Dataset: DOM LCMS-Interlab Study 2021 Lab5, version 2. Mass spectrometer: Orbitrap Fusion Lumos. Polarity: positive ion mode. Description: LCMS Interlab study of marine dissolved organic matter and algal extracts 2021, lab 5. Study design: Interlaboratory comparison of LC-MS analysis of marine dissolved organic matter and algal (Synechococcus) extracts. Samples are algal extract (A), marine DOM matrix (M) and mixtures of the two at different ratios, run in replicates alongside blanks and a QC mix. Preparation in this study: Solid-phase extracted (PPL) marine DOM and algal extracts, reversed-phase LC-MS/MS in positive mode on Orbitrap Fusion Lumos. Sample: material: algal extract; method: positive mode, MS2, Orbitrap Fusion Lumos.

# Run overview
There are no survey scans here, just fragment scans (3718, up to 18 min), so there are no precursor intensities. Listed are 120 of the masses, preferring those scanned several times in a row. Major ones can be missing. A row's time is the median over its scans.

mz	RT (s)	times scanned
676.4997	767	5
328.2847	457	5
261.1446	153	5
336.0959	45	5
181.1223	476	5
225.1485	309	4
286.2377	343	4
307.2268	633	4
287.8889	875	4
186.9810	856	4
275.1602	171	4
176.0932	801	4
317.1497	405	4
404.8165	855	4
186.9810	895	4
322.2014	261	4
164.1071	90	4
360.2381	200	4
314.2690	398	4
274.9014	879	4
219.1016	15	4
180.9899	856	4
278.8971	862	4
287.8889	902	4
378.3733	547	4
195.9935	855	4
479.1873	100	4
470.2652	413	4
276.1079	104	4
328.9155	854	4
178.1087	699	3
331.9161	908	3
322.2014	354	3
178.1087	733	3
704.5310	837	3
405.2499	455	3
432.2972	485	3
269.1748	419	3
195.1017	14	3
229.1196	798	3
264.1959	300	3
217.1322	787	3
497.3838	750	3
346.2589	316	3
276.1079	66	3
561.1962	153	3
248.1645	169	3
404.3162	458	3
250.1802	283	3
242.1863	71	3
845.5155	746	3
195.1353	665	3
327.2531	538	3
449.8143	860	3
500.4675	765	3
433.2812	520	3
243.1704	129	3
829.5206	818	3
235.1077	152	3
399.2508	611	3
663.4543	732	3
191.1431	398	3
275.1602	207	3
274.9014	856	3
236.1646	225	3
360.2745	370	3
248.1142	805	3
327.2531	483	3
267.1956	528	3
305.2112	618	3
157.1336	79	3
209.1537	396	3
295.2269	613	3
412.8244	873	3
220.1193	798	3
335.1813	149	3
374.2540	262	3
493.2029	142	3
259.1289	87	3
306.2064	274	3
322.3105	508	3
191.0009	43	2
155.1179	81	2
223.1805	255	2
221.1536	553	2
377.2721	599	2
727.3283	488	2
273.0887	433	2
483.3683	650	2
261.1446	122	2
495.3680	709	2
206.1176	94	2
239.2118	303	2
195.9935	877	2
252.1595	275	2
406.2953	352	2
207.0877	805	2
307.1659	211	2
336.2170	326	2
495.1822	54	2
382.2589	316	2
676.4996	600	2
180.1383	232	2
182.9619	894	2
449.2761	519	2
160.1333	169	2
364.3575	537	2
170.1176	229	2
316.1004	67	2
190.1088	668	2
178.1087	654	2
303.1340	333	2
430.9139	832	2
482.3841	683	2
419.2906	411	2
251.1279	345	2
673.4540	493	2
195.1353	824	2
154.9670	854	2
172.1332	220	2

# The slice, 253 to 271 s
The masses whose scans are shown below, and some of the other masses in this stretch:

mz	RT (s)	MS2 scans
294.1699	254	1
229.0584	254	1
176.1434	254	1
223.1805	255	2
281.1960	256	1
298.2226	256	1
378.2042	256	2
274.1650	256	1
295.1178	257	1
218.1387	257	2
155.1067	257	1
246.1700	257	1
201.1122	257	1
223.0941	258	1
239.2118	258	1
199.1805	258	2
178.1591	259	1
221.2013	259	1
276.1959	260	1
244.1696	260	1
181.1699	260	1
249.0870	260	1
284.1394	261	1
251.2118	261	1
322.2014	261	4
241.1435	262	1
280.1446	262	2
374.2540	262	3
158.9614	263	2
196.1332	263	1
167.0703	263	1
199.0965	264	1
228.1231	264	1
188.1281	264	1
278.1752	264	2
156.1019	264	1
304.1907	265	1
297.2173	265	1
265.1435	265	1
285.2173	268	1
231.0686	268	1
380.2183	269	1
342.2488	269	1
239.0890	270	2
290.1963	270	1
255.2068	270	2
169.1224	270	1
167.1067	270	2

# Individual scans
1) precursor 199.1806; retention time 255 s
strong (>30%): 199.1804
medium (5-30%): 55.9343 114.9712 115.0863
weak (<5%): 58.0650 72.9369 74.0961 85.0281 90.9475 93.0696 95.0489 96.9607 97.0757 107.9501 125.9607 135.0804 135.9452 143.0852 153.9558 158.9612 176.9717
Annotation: Ion formula probably C11H23N2O+. This spectrum alone may not be enough to confirm it.

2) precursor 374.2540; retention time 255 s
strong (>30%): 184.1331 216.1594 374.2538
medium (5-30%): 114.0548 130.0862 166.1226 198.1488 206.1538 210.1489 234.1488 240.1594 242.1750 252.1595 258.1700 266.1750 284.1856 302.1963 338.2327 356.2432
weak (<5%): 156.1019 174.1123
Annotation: C19H36NO6+; most likely C19H35NO6 as [M+H]+. No structure assigned.
Peak assignments: 114.0548 = C5H8NO2+; 130.0862 = C6H12NO2+; 156.1019 = C8H14NO2+; 166.1226 = C10H16NO+; 174.1123 = C8H16NO3+; 184.1331 = C10H18NO2+; 198.1488 = C11H20NO2+; 210.1489 = C12H20NO2+; 216.1594 = C11H22NO3+; 240.1594 = C13H22NO3+; 242.1750 = C13H24NO3+; 258.1700 = C13H24NO4+; 284.1856 = C15H26NO4+; 302.1963 = C15H28NO5+; 338.2327 = C19H32NO4+; 356.2432 = C19H34NO5+; 374.2538 = precursor

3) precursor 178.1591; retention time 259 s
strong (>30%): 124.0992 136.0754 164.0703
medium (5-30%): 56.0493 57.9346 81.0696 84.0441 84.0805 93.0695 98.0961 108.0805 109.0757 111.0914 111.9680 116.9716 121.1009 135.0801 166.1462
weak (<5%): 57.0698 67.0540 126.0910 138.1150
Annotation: Small ions: 121.1009 C9H13+, 108.0805 C7H10N+, 98.0961 C6H12N+, 93.0695 C7H9+, 84.0805 C5H10N+, 81.0696 C6H9+, 56.0493 C3H6N+.

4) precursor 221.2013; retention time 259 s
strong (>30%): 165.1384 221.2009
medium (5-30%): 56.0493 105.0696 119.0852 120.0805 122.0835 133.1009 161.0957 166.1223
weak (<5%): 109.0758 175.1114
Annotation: C14H25N2+; most likely C14H24N2 as [M+H]+. No structure assigned.
Peak assignments: 56.0493 = C3H6N+; 105.0696 = C8H9+; 109.0758 = C6H9N2+; 119.0852 = C9H11+; 120.0805 = C8H10N+; 122.0835 = C7H10N2+•; 133.1009 = C10H13+; 165.1384 = C10H17N2+; 221.2009 = precursor

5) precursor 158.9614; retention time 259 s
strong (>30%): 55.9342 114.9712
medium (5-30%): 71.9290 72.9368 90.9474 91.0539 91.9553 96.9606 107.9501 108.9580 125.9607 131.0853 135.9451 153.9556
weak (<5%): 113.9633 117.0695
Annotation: Likely salt cluster ion.

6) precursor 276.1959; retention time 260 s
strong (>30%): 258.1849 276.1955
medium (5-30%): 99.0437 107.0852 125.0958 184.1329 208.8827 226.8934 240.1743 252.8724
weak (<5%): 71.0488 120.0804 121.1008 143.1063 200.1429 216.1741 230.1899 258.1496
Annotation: C17H26NO2+; most likely C17H25NO2 as [M+H]+. No structure assigned.
Peak assignments: 71.0488 = C4H7O+; 99.0437 = C5H7O2+; 107.0852 = C8H11+; 120.0804 = C8H10N+; 121.1008 = C9H13+; 125.0958 = C8H13O+; 143.1063 = C8H15O2+; 184.1329 = C10H18NO2+; 200.1429 = C14H18N+; 216.1741 = C15H22N+; 230.1899 = C16H24N+; 240.1743 = C17H22N+; 258.1849 = C17H24NO+; 276.1955 = precursor

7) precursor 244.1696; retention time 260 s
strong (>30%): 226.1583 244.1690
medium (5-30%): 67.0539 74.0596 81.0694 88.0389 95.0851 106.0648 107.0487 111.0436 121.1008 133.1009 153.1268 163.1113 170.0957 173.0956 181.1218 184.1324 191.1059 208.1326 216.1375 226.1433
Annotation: The ion is C16H22NO+.
Structure candidates for C16H21NO [M+H]+, most likely first: 10% 3-(4-aminophenyl)adamantan-1-ol, Nc1ccc(C23CC4CC(CC(O)(C4)C2)C3)cc1; 5% 4-(1,2,3,4,5,6,7,8-octahydroisoquinolin-1-ylmethyl)phenol, Oc1ccc(CC2NCCC3=C2CCCC3)cc1; 85% none of these
Peak assignments: 67.0539 = C5H7+; 74.0596 = C3H8NO+; 81.0694 = C6H9+; 95.0851 = C7H11+; 106.0648 = C7H8N+; 107.0487 = C7H7O+; 121.1008 = C9H13+; 133.1009 = C10H13+; 153.1268 = C10H17O+; 163.1113 = C11H15O+; 170.0957 = C12H12N+; 173.0956 = C12H13O+; 216.1375 = C14H18NO+; 226.1583 = C16H20N+; 244.1690 = precursor

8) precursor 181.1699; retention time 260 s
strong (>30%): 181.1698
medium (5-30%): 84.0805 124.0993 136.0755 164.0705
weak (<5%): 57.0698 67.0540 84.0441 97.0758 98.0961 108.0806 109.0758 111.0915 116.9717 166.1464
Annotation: Ion formula probably C11H21N2+.

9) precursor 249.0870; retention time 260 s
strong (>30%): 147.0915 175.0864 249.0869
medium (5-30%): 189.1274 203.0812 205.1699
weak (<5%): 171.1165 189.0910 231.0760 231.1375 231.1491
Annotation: C12H13N2O4+; most likely C12H12N2O4 as [M+H]+. No structure assigned.
Peak assignments: 147.0915 = C9H11N2+; 175.0864 = C10H11N2O+; 203.0812 = C11H11N2O2+; 231.0760 = C12H11N2O3+; 249.0869 = precursor

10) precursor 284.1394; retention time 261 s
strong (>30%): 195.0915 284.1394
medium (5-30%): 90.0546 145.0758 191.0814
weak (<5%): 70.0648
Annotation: C16H18N3O2+; most likely C16H17N3O2 as [M+H]+. No structure assigned.
Structure candidates for C16H17N3O2 [M+H]+, most likely first: 20% CC(N=C(Nc1ccccc1)Nc1ccccc1)C(=O)O (in silico); 80% none of these
Peak assignments: 70.0648 = C4H8N+; 90.0546 = C3H8NO2+; 145.0758 = C9H9N2+; 191.0814 = C10H11N2O2+; 195.0915 = C13H11N2+; 284.1394 = precursor

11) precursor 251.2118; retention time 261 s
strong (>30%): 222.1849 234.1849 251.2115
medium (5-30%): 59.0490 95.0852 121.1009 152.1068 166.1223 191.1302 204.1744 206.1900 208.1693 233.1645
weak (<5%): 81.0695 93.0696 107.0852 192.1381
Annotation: The ion is C15H27N2O+.
Peak assignments: 59.0490 = C3H7O+; 81.0695 = C6H9+; 93.0696 = C7H9+; 95.0852 = C7H11+; 107.0852 = C8H11+; 121.1009 = C9H13+; 152.1068 = C9H14NO+; 166.1223 = C10H16NO+; 192.1381 = C12H18NO+; 204.1744 = C14H22N+; 206.1900 = C14H24N+; 208.1693 = C13H22NO+; 222.1849 = C14H24NO+; 234.1849 = C15H24NO+; 251.2115 = precursor

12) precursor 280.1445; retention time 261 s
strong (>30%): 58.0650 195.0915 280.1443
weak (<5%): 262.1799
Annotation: [M+H]+ of C17H17N3O; best candidate, uncertain: CN1CCN2c3ncccc3Cc3ccccc3C2C1=O.
Structure candidates for C17H17N3O [M+H]+, most likely first: 54% CN1CCN2c3ncccc3Cc3ccccc3C2C1=O; 46% none of these
Peak assignments: 58.0650 = C3H8N+; 195.0915 = C13H11N2+; 280.1443 = precursor

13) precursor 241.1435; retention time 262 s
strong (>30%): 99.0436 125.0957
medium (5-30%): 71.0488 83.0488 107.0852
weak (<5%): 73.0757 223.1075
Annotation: C13H21O4+; most likely C13H20O4 as [M+H]+. No structure assigned.
Structure candidates for C13H20O4 [M+H]+, most likely first: 13% 6,6-dimethylundecane-2,5,7,10-tetrone, CC(=O)CCC(=O)C(C)(C)C(=O)CCC(C)=O (in silico); 8% tridecane-2,5,9,12-tetrone, CC(=O)CCC(=O)CCCC(=O)CCC(C)=O; 3% CC12CCC3(OO1)C(C)(C)CCC(=O)C3(C)O2; 76% none of these
Peak assignments: 71.0488 = C4H7O+; 83.0488 = C5H7O+; 99.0436 = C5H7O2+; 107.0852 = C8H11+; 125.0957 = C8H13O+

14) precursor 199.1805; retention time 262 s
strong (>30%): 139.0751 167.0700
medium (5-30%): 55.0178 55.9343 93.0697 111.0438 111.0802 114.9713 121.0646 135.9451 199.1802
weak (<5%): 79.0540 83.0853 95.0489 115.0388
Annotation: Ion formula probably C11H23N2O+. This spectrum alone may not be enough to confirm it. Some main peaks are unassigned, so the spectrum may be mixed.

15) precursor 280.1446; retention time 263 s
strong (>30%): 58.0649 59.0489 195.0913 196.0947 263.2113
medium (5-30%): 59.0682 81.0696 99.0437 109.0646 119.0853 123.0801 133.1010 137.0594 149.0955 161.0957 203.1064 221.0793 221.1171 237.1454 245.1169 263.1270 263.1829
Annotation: The ion is C17H18N3O+. A better scan would help confirm this.

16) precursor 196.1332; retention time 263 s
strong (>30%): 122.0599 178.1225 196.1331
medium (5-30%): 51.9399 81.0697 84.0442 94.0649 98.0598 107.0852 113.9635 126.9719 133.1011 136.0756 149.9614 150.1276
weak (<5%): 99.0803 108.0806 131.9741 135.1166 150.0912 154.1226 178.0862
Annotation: The ion is C11H18NO2+.
Peak assignments: 81.0697 = C6H9+; 84.0442 = C4H6NO+; 94.0649 = C6H8N+; 98.0598 = C5H8NO+; 99.0803 = C6H11O+; 107.0852 = C8H11+; 108.0806 = C7H10N+; 122.0599 = C7H8NO+; 133.1011 = C10H13+; 135.1166 = C10H15+; 136.0756 = C8H10NO+; 150.0912 = C9H12NO+; 150.1276 = C10H16N+; 154.1226 = C9H16NO+; 178.1225 = C11H16NO+; 196.1331 = precursor

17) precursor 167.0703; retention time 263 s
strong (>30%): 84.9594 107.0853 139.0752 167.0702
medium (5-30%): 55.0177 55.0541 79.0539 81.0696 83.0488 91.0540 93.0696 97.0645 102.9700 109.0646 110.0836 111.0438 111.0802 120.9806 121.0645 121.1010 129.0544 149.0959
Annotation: The ion is C9H11O3+.
Peak assignments: 55.0177 = C3H3O+; 55.0541 = C4H7+; 79.0539 = C6H7+; 81.0696 = C6H9+; 83.0488 = C5H7O+; 91.0540 = C7H7+; 93.0696 = C7H9+; 97.0645 = C6H9O+; 109.0646 = C7H9O+; 111.0438 = C6H7O2+; 111.0802 = C7H11O+; 121.0645 = C8H9O+; 129.0544 = C6H9O3+; 139.0752 = C8H11O2+; 167.0702 = precursor

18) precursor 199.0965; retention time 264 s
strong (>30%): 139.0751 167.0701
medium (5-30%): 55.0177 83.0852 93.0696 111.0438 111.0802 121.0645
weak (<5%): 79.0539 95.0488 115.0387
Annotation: C10H15O4+; most likely C10H14O4 as [M+H]+. No structure assigned.
Peak assignments: 55.0177 = C3H3O+; 79.0539 = C6H7+; 83.0852 = C6H11+; 93.0696 = C7H9+; 95.0488 = C6H7O+; 111.0438 = C6H7O2+; 111.0802 = C7H11O+; 115.0387 = C5H7O3+; 121.0645 = C8H9O+; 139.0751 = C8H11O2+; 167.0701 = C9H11O3+

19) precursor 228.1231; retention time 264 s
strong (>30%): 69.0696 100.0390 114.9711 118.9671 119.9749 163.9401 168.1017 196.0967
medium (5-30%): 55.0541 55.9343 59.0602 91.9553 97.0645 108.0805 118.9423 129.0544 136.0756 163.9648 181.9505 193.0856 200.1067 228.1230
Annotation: Ion formula probably C11H18NO4+.
Peak assignments: 55.0541 = C4H7+; 69.0696 = C5H9+; 97.0645 = C6H9O+; 100.0390 = C4H6NO2+; 108.0805 = C7H10N+; 129.0544 = C6H9O3+; 136.0756 = C8H10NO+; 168.1017 = C9H14NO2+; 193.0856 = C11H13O3+; 196.0967 = C10H14NO3+; 228.1230 = precursor

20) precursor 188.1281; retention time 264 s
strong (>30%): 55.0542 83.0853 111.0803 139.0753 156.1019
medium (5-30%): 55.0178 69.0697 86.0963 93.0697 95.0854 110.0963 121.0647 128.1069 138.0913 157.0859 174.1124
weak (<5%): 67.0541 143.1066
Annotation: The ion is C9H18NO3+. Class: Fatty Acyls.
Peak assignments: 55.0178 = C3H3O+; 55.0542 = C4H7+; 67.0541 = C5H7+; 69.0697 = C5H9+; 83.0853 = C6H11+; 86.0963 = C5H12N+; 93.0697 = C7H9+; 95.0854 = C7H11+; 110.0963 = C7H12N+; 111.0803 = C7H11O+; 121.0647 = C8H9O+; 128.1069 = C7H14NO+; 138.0913 = C8H12NO+; 139.0753 = C8H11O2+; 143.1066 = C8H15O2+; 156.1019 = C8H14NO2+; 157.0859 = C8H13O3+; 174.1124 = C8H16NO3+

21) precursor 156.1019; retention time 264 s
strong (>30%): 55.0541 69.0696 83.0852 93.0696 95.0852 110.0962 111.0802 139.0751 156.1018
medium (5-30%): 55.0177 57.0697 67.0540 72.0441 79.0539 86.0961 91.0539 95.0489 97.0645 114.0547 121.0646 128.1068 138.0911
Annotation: The ion is C8H14NO2+.
Peak assignments: 55.0177 = C3H3O+; 55.0541 = C4H7+; 57.0697 = C4H9+; 67.0540 = C5H7+; 69.0696 = C5H9+; 72.0441 = C3H6NO+; 79.0539 = C6H7+; 83.0852 = C6H11+; 86.0961 = C5H12N+; 91.0539 = C7H7+; 93.0696 = C7H9+; 95.0489 = C6H7O+; 95.0852 = C7H11+; 97.0645 = C6H9O+; 110.0962 = C7H12N+; 111.0802 = C7H11O+; 114.0547 = C5H8NO2+; 121.0646 = C8H9O+; 128.1068 = C7H14NO+; 138.0911 = C8H12NO+; 139.0751 = C8H11O2+; 156.1018 = precursor

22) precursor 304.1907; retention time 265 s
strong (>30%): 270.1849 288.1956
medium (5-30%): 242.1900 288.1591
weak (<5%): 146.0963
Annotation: Ion formula probably C18H26NO3+.

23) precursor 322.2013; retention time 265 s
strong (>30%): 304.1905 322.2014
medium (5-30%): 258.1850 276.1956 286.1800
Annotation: C18H28NO4+; most likely C18H27NO4 as [M+H]+. No structure assigned.
Peak assignments: 258.1850 = C17H24NO+; 276.1956 = C17H26NO2+; 286.1800 = C18H24NO2+; 304.1905 = C18H26NO3+; 322.2014 = precursor

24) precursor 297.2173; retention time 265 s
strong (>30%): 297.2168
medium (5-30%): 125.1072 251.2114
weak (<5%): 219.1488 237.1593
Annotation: C16H29N2O3+; most likely C16H28N2O3 as [M+H]+. No structure assigned.
Peak assignments: 125.1072 = C7H13N2+; 219.1488 = C13H19N2O+; 237.1593 = C13H21N2O2+; 251.2114 = C15H27N2O+; 297.2168 = precursor

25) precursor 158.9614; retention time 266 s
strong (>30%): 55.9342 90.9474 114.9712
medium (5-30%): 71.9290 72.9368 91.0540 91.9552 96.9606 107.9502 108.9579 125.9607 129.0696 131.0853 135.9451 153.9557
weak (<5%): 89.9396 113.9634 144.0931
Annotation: Likely salt cluster ion.

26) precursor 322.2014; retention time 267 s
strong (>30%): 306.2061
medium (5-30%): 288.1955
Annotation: The ion is C18H28NO4+.

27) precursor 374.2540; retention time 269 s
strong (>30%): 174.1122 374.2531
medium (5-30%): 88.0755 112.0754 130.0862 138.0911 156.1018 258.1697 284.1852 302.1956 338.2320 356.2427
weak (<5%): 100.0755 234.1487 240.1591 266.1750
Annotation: C19H36NO6+; most likely C19H35NO6 as [M+H]+. No structure assigned.
Peak assignments: 88.0755 = C4H10NO+; 100.0755 = C5H10NO+; 112.0754 = C6H10NO+; 130.0862 = C6H12NO2+; 138.0911 = C8H12NO+; 156.1018 = C8H14NO2+; 174.1122 = C8H16NO3+; 240.1591 = C13H22NO3+; 258.1697 = C13H24NO4+; 284.1852 = C15H26NO4+; 302.1956 = C15H28NO5+; 338.2320 = C19H32NO4+; 356.2427 = C19H34NO5+; 374.2531 = precursor

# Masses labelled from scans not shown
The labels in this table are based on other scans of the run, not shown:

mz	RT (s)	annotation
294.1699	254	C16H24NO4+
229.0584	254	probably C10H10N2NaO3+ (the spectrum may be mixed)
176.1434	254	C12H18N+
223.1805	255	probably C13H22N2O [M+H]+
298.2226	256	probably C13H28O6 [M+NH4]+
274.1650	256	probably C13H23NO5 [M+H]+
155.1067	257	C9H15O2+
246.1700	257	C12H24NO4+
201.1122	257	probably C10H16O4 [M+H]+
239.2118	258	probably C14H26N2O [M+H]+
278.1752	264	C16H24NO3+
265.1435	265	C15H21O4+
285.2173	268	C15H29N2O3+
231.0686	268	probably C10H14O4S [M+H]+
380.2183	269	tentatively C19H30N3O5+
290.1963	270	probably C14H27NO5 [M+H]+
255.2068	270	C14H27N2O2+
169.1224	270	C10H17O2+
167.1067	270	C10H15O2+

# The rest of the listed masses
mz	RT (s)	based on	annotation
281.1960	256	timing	probably [M+H]+ of the molecule that gives 298.2226 (C13H28O6)
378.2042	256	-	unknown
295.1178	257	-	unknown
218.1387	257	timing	probably [M+NH4]+ of the molecule that gives 201.1122 (C10H16O4)
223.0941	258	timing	probably [M+Na]+ of the molecule that gives 201.1122 (C10H16O4)
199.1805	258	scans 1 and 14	tentatively C11H23N2O+
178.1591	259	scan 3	unknown
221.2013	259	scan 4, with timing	probably [M+H-H2O]+ of the molecule that gives 239.2118 (C14H26N2O)
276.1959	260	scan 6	probably C17H25NO2 [M+H]+
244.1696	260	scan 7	C16H22NO+
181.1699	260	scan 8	tentatively C11H21N2+
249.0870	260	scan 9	probably C12H12N2O4 [M+H]+
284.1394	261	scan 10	probably C16H17N3O2 [M+H]+
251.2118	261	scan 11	C15H27N2O+
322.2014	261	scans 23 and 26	probably C18H27NO4 [M+H]+
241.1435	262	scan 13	probably C13H20O4 [M+H]+
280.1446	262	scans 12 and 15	tentatively CN1CCN2c3ncccc3Cc3ccccc3C2C1=O, C17H17N3O [M+H]+
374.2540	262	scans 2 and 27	probably C19H35NO6 [M+H]+
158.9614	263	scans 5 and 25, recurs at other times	probably a salt cluster ion (perhaps background, or a peak's tail)
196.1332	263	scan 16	C11H18NO2+
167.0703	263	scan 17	C9H11O3+
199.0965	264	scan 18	probably C10H14O4 [M+H]+
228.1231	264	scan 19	tentatively C11H18NO4+
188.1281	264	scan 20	C9H18NO3+
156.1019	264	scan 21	C8H14NO2+
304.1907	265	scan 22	tentatively C18H26NO3+
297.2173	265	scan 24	probably C16H28N2O3 [M+H]+
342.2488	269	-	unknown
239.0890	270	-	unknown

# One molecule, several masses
- At 256 s, 2 masses probably come from one molecule, C13H28O6: 298.2226 [M+NH4]+ and 281.1960 [M+H]+.
- At 257 s, 3 masses probably come from one molecule, C10H16O4: 201.1122 [M+H]+, 223.0941 [M+Na]+ and 218.1387 [M+NH4]+.
- At 258 s, 2 masses probably come from one molecule, C14H26N2O: 239.2118 [M+H]+ and 221.2013 [M+H-H2O]+.